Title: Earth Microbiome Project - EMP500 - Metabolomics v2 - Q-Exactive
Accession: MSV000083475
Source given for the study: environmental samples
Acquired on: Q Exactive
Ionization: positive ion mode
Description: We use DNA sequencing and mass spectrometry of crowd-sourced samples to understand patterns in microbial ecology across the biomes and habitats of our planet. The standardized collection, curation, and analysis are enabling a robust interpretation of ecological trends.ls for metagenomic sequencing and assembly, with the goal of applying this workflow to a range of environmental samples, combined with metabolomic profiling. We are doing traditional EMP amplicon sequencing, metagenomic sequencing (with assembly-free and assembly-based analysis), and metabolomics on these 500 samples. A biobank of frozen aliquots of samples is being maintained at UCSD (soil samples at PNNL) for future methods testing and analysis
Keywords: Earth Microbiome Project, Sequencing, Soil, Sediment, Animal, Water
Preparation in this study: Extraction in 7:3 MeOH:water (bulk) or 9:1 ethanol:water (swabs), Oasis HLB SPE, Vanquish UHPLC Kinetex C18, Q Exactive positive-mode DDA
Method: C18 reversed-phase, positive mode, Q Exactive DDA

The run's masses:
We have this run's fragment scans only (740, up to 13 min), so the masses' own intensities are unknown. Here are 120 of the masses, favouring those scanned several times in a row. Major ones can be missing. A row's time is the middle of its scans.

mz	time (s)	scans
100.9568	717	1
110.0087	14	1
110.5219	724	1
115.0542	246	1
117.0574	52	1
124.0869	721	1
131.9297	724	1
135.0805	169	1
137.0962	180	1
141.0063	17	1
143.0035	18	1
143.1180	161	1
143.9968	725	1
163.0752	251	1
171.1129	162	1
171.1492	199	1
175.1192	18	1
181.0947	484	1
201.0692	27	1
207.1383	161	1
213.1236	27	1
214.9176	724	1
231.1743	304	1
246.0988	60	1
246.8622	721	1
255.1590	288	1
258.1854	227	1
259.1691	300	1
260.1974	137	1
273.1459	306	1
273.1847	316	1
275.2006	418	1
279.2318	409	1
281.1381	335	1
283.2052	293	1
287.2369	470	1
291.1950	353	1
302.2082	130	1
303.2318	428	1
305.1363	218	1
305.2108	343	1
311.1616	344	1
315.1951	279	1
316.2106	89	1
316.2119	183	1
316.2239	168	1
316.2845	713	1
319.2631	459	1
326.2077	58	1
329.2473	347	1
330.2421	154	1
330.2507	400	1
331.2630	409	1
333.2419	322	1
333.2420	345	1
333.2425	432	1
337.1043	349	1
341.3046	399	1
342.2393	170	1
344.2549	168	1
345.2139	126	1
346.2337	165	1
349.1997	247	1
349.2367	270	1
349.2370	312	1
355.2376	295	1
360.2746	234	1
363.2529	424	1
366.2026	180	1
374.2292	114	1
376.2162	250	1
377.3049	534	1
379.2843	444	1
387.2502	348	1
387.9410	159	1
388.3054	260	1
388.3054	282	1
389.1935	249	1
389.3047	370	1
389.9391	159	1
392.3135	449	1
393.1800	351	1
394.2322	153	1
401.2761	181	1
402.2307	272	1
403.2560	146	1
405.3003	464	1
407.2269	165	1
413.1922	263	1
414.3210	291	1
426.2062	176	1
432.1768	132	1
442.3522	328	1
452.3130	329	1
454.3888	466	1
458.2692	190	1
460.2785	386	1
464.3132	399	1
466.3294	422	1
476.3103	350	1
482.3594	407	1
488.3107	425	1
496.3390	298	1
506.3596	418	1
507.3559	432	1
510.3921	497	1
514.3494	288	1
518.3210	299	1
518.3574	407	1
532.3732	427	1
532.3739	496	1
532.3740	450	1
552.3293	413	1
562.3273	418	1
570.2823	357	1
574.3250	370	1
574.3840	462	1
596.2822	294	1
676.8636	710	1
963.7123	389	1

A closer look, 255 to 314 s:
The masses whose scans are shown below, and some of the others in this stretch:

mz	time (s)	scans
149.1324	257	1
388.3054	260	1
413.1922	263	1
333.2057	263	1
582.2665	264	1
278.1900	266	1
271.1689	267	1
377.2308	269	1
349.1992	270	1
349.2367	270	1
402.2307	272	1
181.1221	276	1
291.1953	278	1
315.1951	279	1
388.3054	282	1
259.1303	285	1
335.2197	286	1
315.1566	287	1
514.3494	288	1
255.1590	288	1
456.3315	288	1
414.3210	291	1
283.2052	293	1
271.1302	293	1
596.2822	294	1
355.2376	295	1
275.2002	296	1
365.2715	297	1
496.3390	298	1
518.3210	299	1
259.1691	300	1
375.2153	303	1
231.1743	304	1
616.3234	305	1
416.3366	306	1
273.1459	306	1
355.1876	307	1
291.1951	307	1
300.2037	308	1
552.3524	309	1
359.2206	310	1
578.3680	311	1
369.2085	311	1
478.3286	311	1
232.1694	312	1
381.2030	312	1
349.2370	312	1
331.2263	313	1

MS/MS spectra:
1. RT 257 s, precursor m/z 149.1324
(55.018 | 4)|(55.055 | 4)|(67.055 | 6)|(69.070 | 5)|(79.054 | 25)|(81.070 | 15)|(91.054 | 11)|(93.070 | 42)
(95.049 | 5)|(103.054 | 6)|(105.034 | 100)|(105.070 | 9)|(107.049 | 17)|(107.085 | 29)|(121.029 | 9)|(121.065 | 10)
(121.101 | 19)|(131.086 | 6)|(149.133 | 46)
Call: The ion is C11H17+.
Peak formulas, by exact mass:
149.133 precursor
121.101 C9H13+ (loss of C2H4)
107.085 C8H11+ (loss of C3H6)
105.070 C8H9+ (loss of C3H8)
93.070 C7H9+ (loss of C4H8)
91.054 C7H7+ (loss of C4H10)
81.070 C6H9+ (loss of C5H8)
79.054 C6H7+ (loss of C5H10)
69.070 C5H9+ (loss of C6H8)
67.055 C5H7+ (loss of C6H10)
55.055 C4H7+ (loss of C7H10)

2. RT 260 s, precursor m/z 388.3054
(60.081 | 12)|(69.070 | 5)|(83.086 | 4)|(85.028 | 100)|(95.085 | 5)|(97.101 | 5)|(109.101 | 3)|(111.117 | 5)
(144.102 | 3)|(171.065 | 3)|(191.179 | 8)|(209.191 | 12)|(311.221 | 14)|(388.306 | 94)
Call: CAR 14:0;O, C21H41NO5, [M+H]+; acylcarnitine by its class-specific fragments.
Peak formulas, by exact mass:
388.306 precursor
311.221 C18H31O4+
209.191 C14H25O+
191.179 C14H23+
111.117 C8H15+
97.101 C7H13+
95.085 C7H11+
85.028 C4H5O2+
83.086 C6H11+
69.070 C5H9+
60.081 C3H10N+

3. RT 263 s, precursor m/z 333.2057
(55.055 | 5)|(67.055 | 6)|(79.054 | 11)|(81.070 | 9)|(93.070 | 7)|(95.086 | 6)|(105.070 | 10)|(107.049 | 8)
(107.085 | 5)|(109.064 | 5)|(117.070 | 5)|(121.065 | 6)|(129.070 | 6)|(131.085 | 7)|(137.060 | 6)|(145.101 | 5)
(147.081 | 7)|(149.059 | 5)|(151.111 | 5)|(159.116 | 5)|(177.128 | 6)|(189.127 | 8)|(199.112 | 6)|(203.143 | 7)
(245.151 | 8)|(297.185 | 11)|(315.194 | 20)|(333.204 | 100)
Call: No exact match. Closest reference: Prostaglandin A1, CCCCCC(O)C=CC1C=CC(=O)C1CCCCCCC(=O)O ([M+H-H2O]+ 319.2268), shifted by +13.9793 (+O -H2). Ion formula C20H29O4+. Treat the relationship as a lead only.
Peak formulas, by exact mass:
333.204 precursor
315.194 C20H27O3+ (loss of H2O)
297.185 C20H25O2+ (loss of 2 H2O)
203.143 C14H19O+
199.112 C14H15O+
189.127 C13H17O+
159.116 C12H15+
149.059 C9H9O2+
147.081 C10H11O+
145.101 C11H13+
137.060 C8H9O2+
131.085 C10H11+
129.070 C10H9+
121.065 C8H9O+
117.070 C9H9+
109.064 C7H9O+
107.085 C8H11+
107.049 C7H7O+
105.070 C8H9+
95.086 C7H11+
93.070 C7H9+
81.070 C6H9+
79.054 C6H7+
67.055 C5H7+
55.055 C4H7+

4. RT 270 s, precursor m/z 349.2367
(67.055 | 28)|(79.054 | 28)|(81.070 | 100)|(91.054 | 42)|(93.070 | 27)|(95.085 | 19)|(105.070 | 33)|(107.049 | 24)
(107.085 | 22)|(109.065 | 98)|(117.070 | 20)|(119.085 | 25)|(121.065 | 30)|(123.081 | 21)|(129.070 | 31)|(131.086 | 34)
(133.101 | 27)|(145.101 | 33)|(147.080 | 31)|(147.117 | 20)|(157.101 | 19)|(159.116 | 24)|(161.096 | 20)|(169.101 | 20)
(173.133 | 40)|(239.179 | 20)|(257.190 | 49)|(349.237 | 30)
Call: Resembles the [M+H]+ spectrum of Hydrocortisone (CC12CCC(=O)C=C1CCC1C2C(O)CC2(C)C1CCC2(O)C(=O)CO, m/z 363.2166); the precursor differs by +H2 -O. Formula C21H32O4, [M+H]+. Treat the relationship as a lead only.
Peak formulas, by exact mass:
349.237 precursor
239.179 C18H23+
173.133 C13H17+
169.101 C13H13+
161.096 C11H13O+
159.116 C12H15+
157.101 C12H13+
147.117 C11H15+
147.080 C10H11O+
145.101 C11H13+
133.101 C10H13+
131.086 C10H11+
129.070 C10H9+
123.081 C8H11O+
121.065 C8H9O+
119.085 C9H11+
117.070 C9H9+
109.065 C7H9O+
107.085 C8H11+
107.049 C7H7O+
105.070 C8H9+
95.085 C7H11+
93.070 C7H9+
91.054 C7H7+
81.070 C6H9+
79.054 C6H7+
67.055 C5H7+

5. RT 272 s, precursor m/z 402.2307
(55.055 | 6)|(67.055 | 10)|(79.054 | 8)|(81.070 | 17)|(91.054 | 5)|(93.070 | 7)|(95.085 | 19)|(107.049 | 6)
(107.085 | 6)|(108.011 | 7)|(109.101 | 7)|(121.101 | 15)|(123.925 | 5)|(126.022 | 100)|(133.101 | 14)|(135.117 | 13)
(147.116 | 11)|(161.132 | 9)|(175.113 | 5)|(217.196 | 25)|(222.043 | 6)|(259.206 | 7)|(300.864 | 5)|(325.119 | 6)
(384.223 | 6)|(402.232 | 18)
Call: C20H36NO5S+; most likely C20H35NO5S as [M+H]+. No structure assigned.
Peak formulas, by exact mass:
402.232 precursor
259.206 C18H27O+
222.043 C7H12NO5S+
217.196 C16H25+
161.132 C12H17+
147.116 C11H15+
135.117 C10H15+
133.101 C10H13+
126.022 C2H8NO3S+
121.101 C9H13+
109.101 C8H13+
108.011 C2H6NO2S+
107.085 C8H11+
107.049 C7H7O+
95.085 C7H11+
93.070 C7H9+
91.054 C7H7+
81.070 C6H9+
79.054 C6H7+
67.055 C5H7+
55.055 C4H7+

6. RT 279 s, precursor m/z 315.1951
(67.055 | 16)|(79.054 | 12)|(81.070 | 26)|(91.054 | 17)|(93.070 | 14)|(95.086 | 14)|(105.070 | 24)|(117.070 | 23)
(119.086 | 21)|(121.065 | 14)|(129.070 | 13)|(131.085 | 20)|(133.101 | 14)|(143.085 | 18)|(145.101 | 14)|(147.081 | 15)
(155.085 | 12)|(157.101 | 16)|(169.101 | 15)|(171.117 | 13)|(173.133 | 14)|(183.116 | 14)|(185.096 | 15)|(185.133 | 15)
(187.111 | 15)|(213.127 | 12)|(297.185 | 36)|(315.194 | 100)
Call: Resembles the [M+H-H2O]+ spectrum of FA 20:5;O (m/z 301.2162); the precursor differs by +O -H2. That gives C20H27O3+. The scaffold is a hypothesis.
Peak formulas, by exact mass:
315.194 precursor
297.185 C20H25O2+ (loss of H2O)
213.127 C15H17O+
187.111 C13H15O+
185.133 C14H17+
185.096 C13H13O+
183.116 C14H15+
173.133 C13H17+
171.117 C13H15+
169.101 C13H13+
157.101 C12H13+
155.085 C12H11+
147.081 C10H11O+
145.101 C11H13+
143.085 C11H11+
133.101 C10H13+
131.085 C10H11+
129.070 C10H9+
121.065 C8H9O+
119.086 C9H11+
117.070 C9H9+
105.070 C8H9+
95.086 C7H11+
93.070 C7H9+
91.054 C7H7+
81.070 C6H9+
79.054 C6H7+
67.055 C5H7+

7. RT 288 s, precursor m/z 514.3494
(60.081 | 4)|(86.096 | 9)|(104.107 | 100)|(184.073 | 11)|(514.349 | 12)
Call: Best ion formula, uncertain: C24H53NO8P+. This ion alone may not settle the call.
Peak formulas, by exact mass:
514.349 precursor
184.073 C5H15NO4P+
104.107 C5H14NO+
86.096 C5H12N+

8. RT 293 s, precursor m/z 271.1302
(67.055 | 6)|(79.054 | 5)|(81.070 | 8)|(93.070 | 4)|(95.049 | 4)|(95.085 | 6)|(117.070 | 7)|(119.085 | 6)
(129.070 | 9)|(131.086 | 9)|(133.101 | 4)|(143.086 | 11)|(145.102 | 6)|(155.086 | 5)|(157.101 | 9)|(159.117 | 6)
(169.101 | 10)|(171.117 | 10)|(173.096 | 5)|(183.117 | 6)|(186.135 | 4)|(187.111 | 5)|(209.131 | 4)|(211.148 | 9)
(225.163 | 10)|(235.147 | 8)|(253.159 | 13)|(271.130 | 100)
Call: C15H20NaO3+; most likely C15H20O3 as [M+Na]+. No structure assigned.
Peak formulas, by exact mass:
271.130 precursor
187.111 C13H15O+ (loss of C2H5NaO2)
183.117 C14H15+
173.096 C12H13O+ (loss of C3H7NaO2)
171.117 C13H15+
169.101 C13H13+
159.117 C12H15+
157.101 C12H13+
155.086 C12H11+
145.102 C11H13+
143.086 C11H11+
133.101 C10H13+
131.086 C10H11+
129.070 C10H9+
119.085 C9H11+
117.070 C9H9+
95.085 C7H11+
95.049 C6H7O+
93.070 C7H9+
81.070 C6H9+
79.054 C6H7+
67.055 C5H7+

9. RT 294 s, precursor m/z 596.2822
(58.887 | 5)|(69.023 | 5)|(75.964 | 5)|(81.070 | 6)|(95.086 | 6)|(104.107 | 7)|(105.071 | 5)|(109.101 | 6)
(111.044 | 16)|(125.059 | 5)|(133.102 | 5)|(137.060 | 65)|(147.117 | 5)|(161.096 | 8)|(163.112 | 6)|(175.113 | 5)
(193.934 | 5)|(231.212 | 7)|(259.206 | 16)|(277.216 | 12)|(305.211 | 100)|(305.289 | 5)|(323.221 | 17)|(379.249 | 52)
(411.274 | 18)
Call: Fragments with one fitting formula: 163.112 C11H15O+, 133.102 C10H13+, 125.059 C7H9O2+, 111.044 C6H7O2+, 109.101 C8H13+, 104.107 C5H14NO+, 95.086 C7H11+, 81.070 C6H9+.

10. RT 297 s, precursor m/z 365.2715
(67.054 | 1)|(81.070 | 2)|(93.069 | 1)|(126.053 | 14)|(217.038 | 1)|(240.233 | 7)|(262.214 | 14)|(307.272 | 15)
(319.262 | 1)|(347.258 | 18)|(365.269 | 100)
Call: Fragments with one fitting formula: 93.069 C7H9+, 81.070 C6H9+, 67.054 C5H7+.

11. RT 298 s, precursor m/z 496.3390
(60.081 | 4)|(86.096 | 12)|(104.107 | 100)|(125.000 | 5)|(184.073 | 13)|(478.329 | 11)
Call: The ion is C24H51NO7P+.
Peak formulas, by exact mass:
478.329 C24H49NO6P+ (loss of H2O)
184.073 C5H15NO4P+
125.000 C2H6O4P+
104.107 C5H14NO+
86.096 C5H12N+
60.081 C3H10N+

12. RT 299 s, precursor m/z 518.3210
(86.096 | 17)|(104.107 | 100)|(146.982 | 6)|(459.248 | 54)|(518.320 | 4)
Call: Lipid LPC 16:0 (C24H50NO7P, [M+Na]+); chains and positions are not fixed.
Peak formulas, by exact mass:
518.320 precursor
459.248 C21H41NaO7P+ (loss of C3H9N)
146.982 C2H5NaO4P+
104.107 C5H14NO+
86.096 C5H12N+

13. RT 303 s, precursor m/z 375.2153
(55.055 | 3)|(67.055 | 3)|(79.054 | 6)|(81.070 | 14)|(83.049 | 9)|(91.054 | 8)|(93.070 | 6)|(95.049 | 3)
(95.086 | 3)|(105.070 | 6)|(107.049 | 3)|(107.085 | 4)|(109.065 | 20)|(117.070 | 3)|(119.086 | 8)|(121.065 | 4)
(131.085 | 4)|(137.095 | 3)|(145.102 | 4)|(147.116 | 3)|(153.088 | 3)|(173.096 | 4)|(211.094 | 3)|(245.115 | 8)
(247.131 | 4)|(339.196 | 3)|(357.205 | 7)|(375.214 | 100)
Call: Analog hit: Trestolone | CC1CC2=CC(=O)CCC2C2CCC3(C)C(O)CCC3C12 | [M+H]+ | delta +86.0004 | +C3H2O3. Likely C22H30O5, observed as [M+H]+. The link is tentative.
Peak formulas, by exact mass:
375.214 precursor
357.205 C22H29O4+ (loss of H2O)
339.196 C22H27O3+ (loss of 2 H2O)
147.116 C11H15+
145.102 C11H13+
131.085 C10H11+
121.065 C8H9O+
119.086 C9H11+
117.070 C9H9+
109.065 C7H9O+
107.085 C8H11+
107.049 C7H7O+
105.070 C8H9+
95.086 C7H11+
93.070 C7H9+
91.054 C7H7+
83.049 C5H7O+
81.070 C6H9+
79.054 C6H7+
67.055 C5H7+
55.055 C4H7+

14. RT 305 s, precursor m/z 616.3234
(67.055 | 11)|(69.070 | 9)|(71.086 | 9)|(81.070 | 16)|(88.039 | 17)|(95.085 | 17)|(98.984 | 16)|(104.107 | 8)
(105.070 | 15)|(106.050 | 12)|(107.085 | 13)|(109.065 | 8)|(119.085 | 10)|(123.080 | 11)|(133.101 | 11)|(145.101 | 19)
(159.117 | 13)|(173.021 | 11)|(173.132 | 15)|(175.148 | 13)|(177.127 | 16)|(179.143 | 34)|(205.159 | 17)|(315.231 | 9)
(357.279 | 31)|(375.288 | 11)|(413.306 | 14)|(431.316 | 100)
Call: Lipid: PS 24:4 (C30H50NO10P, [M+H]+). Sum composition; the individual chains are not resolved.
Peak formulas, by exact mass:
431.316 C27H43O4+
413.306 C27H41O3+
375.288 C24H39O3+
357.279 C24H37O2+
315.231 C21H31O2+
205.159 C14H21O+
179.143 C12H19O+
177.127 C12H17O+
175.148 C13H19+
173.132 C13H17+
173.021 C3H10O6P+
159.117 C12H15+
145.101 C11H13+
133.101 C10H13+
123.080 C8H11O+
119.085 C9H11+
109.065 C7H9O+
107.085 C8H11+
106.050 C3H8NO3+
105.070 C8H9+
98.984 H4O4P+
95.085 C7H11+
88.039 C3H6NO2+
81.070 C6H9+
71.086 C5H11+
69.070 C5H9+
67.055 C5H7+

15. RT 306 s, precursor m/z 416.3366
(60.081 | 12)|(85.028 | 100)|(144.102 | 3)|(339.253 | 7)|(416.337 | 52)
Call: CAR 16:0;O, C23H45NO5, [M+H]+; acylcarnitine by its class-specific fragments.
Peak formulas, by exact mass:
416.337 precursor
339.253 C20H35O4+
85.028 C4H5O2+
60.081 C3H10N+

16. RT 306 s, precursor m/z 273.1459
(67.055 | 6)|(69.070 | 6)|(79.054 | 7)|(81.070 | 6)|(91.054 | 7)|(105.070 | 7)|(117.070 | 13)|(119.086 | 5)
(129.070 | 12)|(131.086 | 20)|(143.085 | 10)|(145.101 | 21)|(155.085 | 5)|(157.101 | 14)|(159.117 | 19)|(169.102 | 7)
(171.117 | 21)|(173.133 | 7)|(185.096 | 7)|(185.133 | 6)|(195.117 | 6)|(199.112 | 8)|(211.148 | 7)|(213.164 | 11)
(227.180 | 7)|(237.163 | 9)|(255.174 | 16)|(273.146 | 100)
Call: C15H22NaO3+; most likely C15H22O3 as [M+Na]+. No structure assigned.
Peak formulas, by exact mass:
273.146 precursor
199.112 C14H15O+
195.117 C15H15+
185.133 C14H17+
185.096 C13H13O+
173.133 C13H17+
171.117 C13H15+
169.102 C13H13+
159.117 C12H15+
157.101 C12H13+
155.085 C12H11+
145.101 C11H13+
143.085 C11H11+
131.086 C10H11+
129.070 C10H9+
119.086 C9H11+
117.070 C9H9+
105.070 C8H9+
91.054 C7H7+
81.070 C6H9+
79.054 C6H7+
69.070 C5H9+
67.055 C5H7+

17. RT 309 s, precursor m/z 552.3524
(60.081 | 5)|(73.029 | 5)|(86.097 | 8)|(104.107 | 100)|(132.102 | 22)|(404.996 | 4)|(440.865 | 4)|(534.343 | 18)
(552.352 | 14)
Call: Level 4: C30H50NO8+.
Peak formulas, by exact mass:
552.352 precursor
534.343 C30H48NO7+ (loss of H2O)
132.102 C6H14NO2+
104.107 C5H14NO+
86.097 C5H12N+
73.029 C3H5O2+
60.081 C3H10N+

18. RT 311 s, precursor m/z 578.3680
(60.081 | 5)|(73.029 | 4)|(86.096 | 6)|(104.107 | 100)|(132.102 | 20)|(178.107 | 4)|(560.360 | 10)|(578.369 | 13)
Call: Best ion formula, uncertain: C32H52NO8+.
Peak formulas, by exact mass:
578.369 precursor
560.360 C32H50NO7+ (loss of H2O)
132.102 C6H14NO2+
104.107 C5H14NO+
86.096 C5H12N+
73.029 C3H5O2+
60.081 C3H10N+

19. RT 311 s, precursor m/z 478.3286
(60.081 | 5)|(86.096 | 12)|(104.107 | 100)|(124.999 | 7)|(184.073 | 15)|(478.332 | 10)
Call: C24H49NO6P+; most likely C24H48NO6P as [M+H]+. No structure assigned. Likely class: Glycerophospholipids.
Peak formulas, by exact mass:
478.332 precursor
184.073 C5H15NO4P+
124.999 C2H6O4P+
104.107 C5H14NO+
86.096 C5H12N+
60.081 C3H10N+

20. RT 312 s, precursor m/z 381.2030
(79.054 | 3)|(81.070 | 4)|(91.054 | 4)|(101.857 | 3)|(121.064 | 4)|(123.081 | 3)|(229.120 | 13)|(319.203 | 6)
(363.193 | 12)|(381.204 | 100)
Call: C22H30NaO4+; most likely C22H30O4 as [M+Na]+. No structure assigned. Likely class: Fatty Acyls.
Chance of each structure for C22H30O4 [M+Na]+:
20-epi-20-A4-NeuroP, CCC(O)C=CC1C=CC(=O)C1CC=CCC=CCC=CCCC(=O)O (17%)
CCC=CCC1C(=O)C=CC1C=CC(O)CC=CCC=CCCC(=O)O (8%)
CCC=CCC1C=CC(=O)C1C=CC(O)CC=CCC=CCCC(=O)O (8%)
13-epi-13-A4-NeuroP, CCC1C=CC(=O)C1C=CC(O)CC=CCC=CCC=CCCC(=O)O (6%)
13-epi-13-J4-NeuroP, CCC1C(=O)C=CC1C=CC(O)CC=CCC=CCC=CCCC(=O)O (6%)
not listed (55%)
Peak formulas, by exact mass:
381.204 precursor
363.193 C22H28NaO3+ (loss of H2O)
319.203 C21H28NaO+ (loss of CH2O3)
229.120 C13H18NaO2+
123.081 C8H11O+
121.064 C8H9O+
91.054 C7H7+
81.070 C6H9+
79.054 C6H7+

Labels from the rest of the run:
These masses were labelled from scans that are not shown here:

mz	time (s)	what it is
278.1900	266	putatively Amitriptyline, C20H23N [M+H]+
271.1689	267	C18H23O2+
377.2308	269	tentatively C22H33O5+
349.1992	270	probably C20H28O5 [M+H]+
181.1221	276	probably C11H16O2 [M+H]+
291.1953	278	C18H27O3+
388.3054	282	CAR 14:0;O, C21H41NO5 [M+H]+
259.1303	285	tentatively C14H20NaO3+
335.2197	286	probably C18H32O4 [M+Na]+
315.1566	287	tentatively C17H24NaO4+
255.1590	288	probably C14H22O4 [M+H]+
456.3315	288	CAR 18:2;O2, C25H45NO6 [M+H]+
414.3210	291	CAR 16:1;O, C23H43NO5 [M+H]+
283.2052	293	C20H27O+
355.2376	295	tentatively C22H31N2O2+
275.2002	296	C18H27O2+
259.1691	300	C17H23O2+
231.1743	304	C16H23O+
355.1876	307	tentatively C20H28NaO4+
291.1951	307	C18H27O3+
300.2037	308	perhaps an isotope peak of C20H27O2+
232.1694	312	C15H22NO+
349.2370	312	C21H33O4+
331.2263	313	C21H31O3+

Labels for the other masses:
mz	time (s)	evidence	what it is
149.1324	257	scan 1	C11H17+
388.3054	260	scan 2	CAR 14:0;O, C21H41NO5 [M+H]+
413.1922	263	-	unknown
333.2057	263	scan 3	C20H29O4+
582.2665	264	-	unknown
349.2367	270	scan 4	probably C21H32O4 [M+H]+
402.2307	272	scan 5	probably C20H35NO5S [M+H]+
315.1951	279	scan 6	C20H27O3+
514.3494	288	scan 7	tentatively C24H53NO8P+
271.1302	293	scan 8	probably C15H20O3 [M+Na]+
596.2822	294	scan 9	unknown
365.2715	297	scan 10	unknown
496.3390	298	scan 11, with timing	probably [M+H]+ of the molecule that gives 518.3210 (LPC 16:0)
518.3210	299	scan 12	LPC 16:0, C24H50NO7P [M+Na]+
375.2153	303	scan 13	probably C22H30O5 [M+H]+
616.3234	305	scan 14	PS 24:4, C30H50NO10P [M+H]+
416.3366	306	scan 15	CAR 16:0;O, C23H45NO5 [M+H]+
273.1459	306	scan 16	probably C15H22O3 [M+Na]+
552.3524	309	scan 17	C30H50NO8+
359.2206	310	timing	probably [M+H]+ of the molecule that gives 381.2030 (C22H30O4)
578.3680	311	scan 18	tentatively C32H52NO8+
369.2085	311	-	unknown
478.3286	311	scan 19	probably C24H48NO6P [M+H]+
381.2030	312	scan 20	probably C22H30O4 [M+Na]+

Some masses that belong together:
- At 299 s, 2 masses probably come from one molecule, LPC 16:0 (C24H50NO7P): 518.3210 [M+Na]+ and 496.3390 [M+H]+.
- At 312 s, 2 masses probably come from one molecule, C22H30O4: 381.2030 [M+Na]+ and 359.2206 [M+H]+.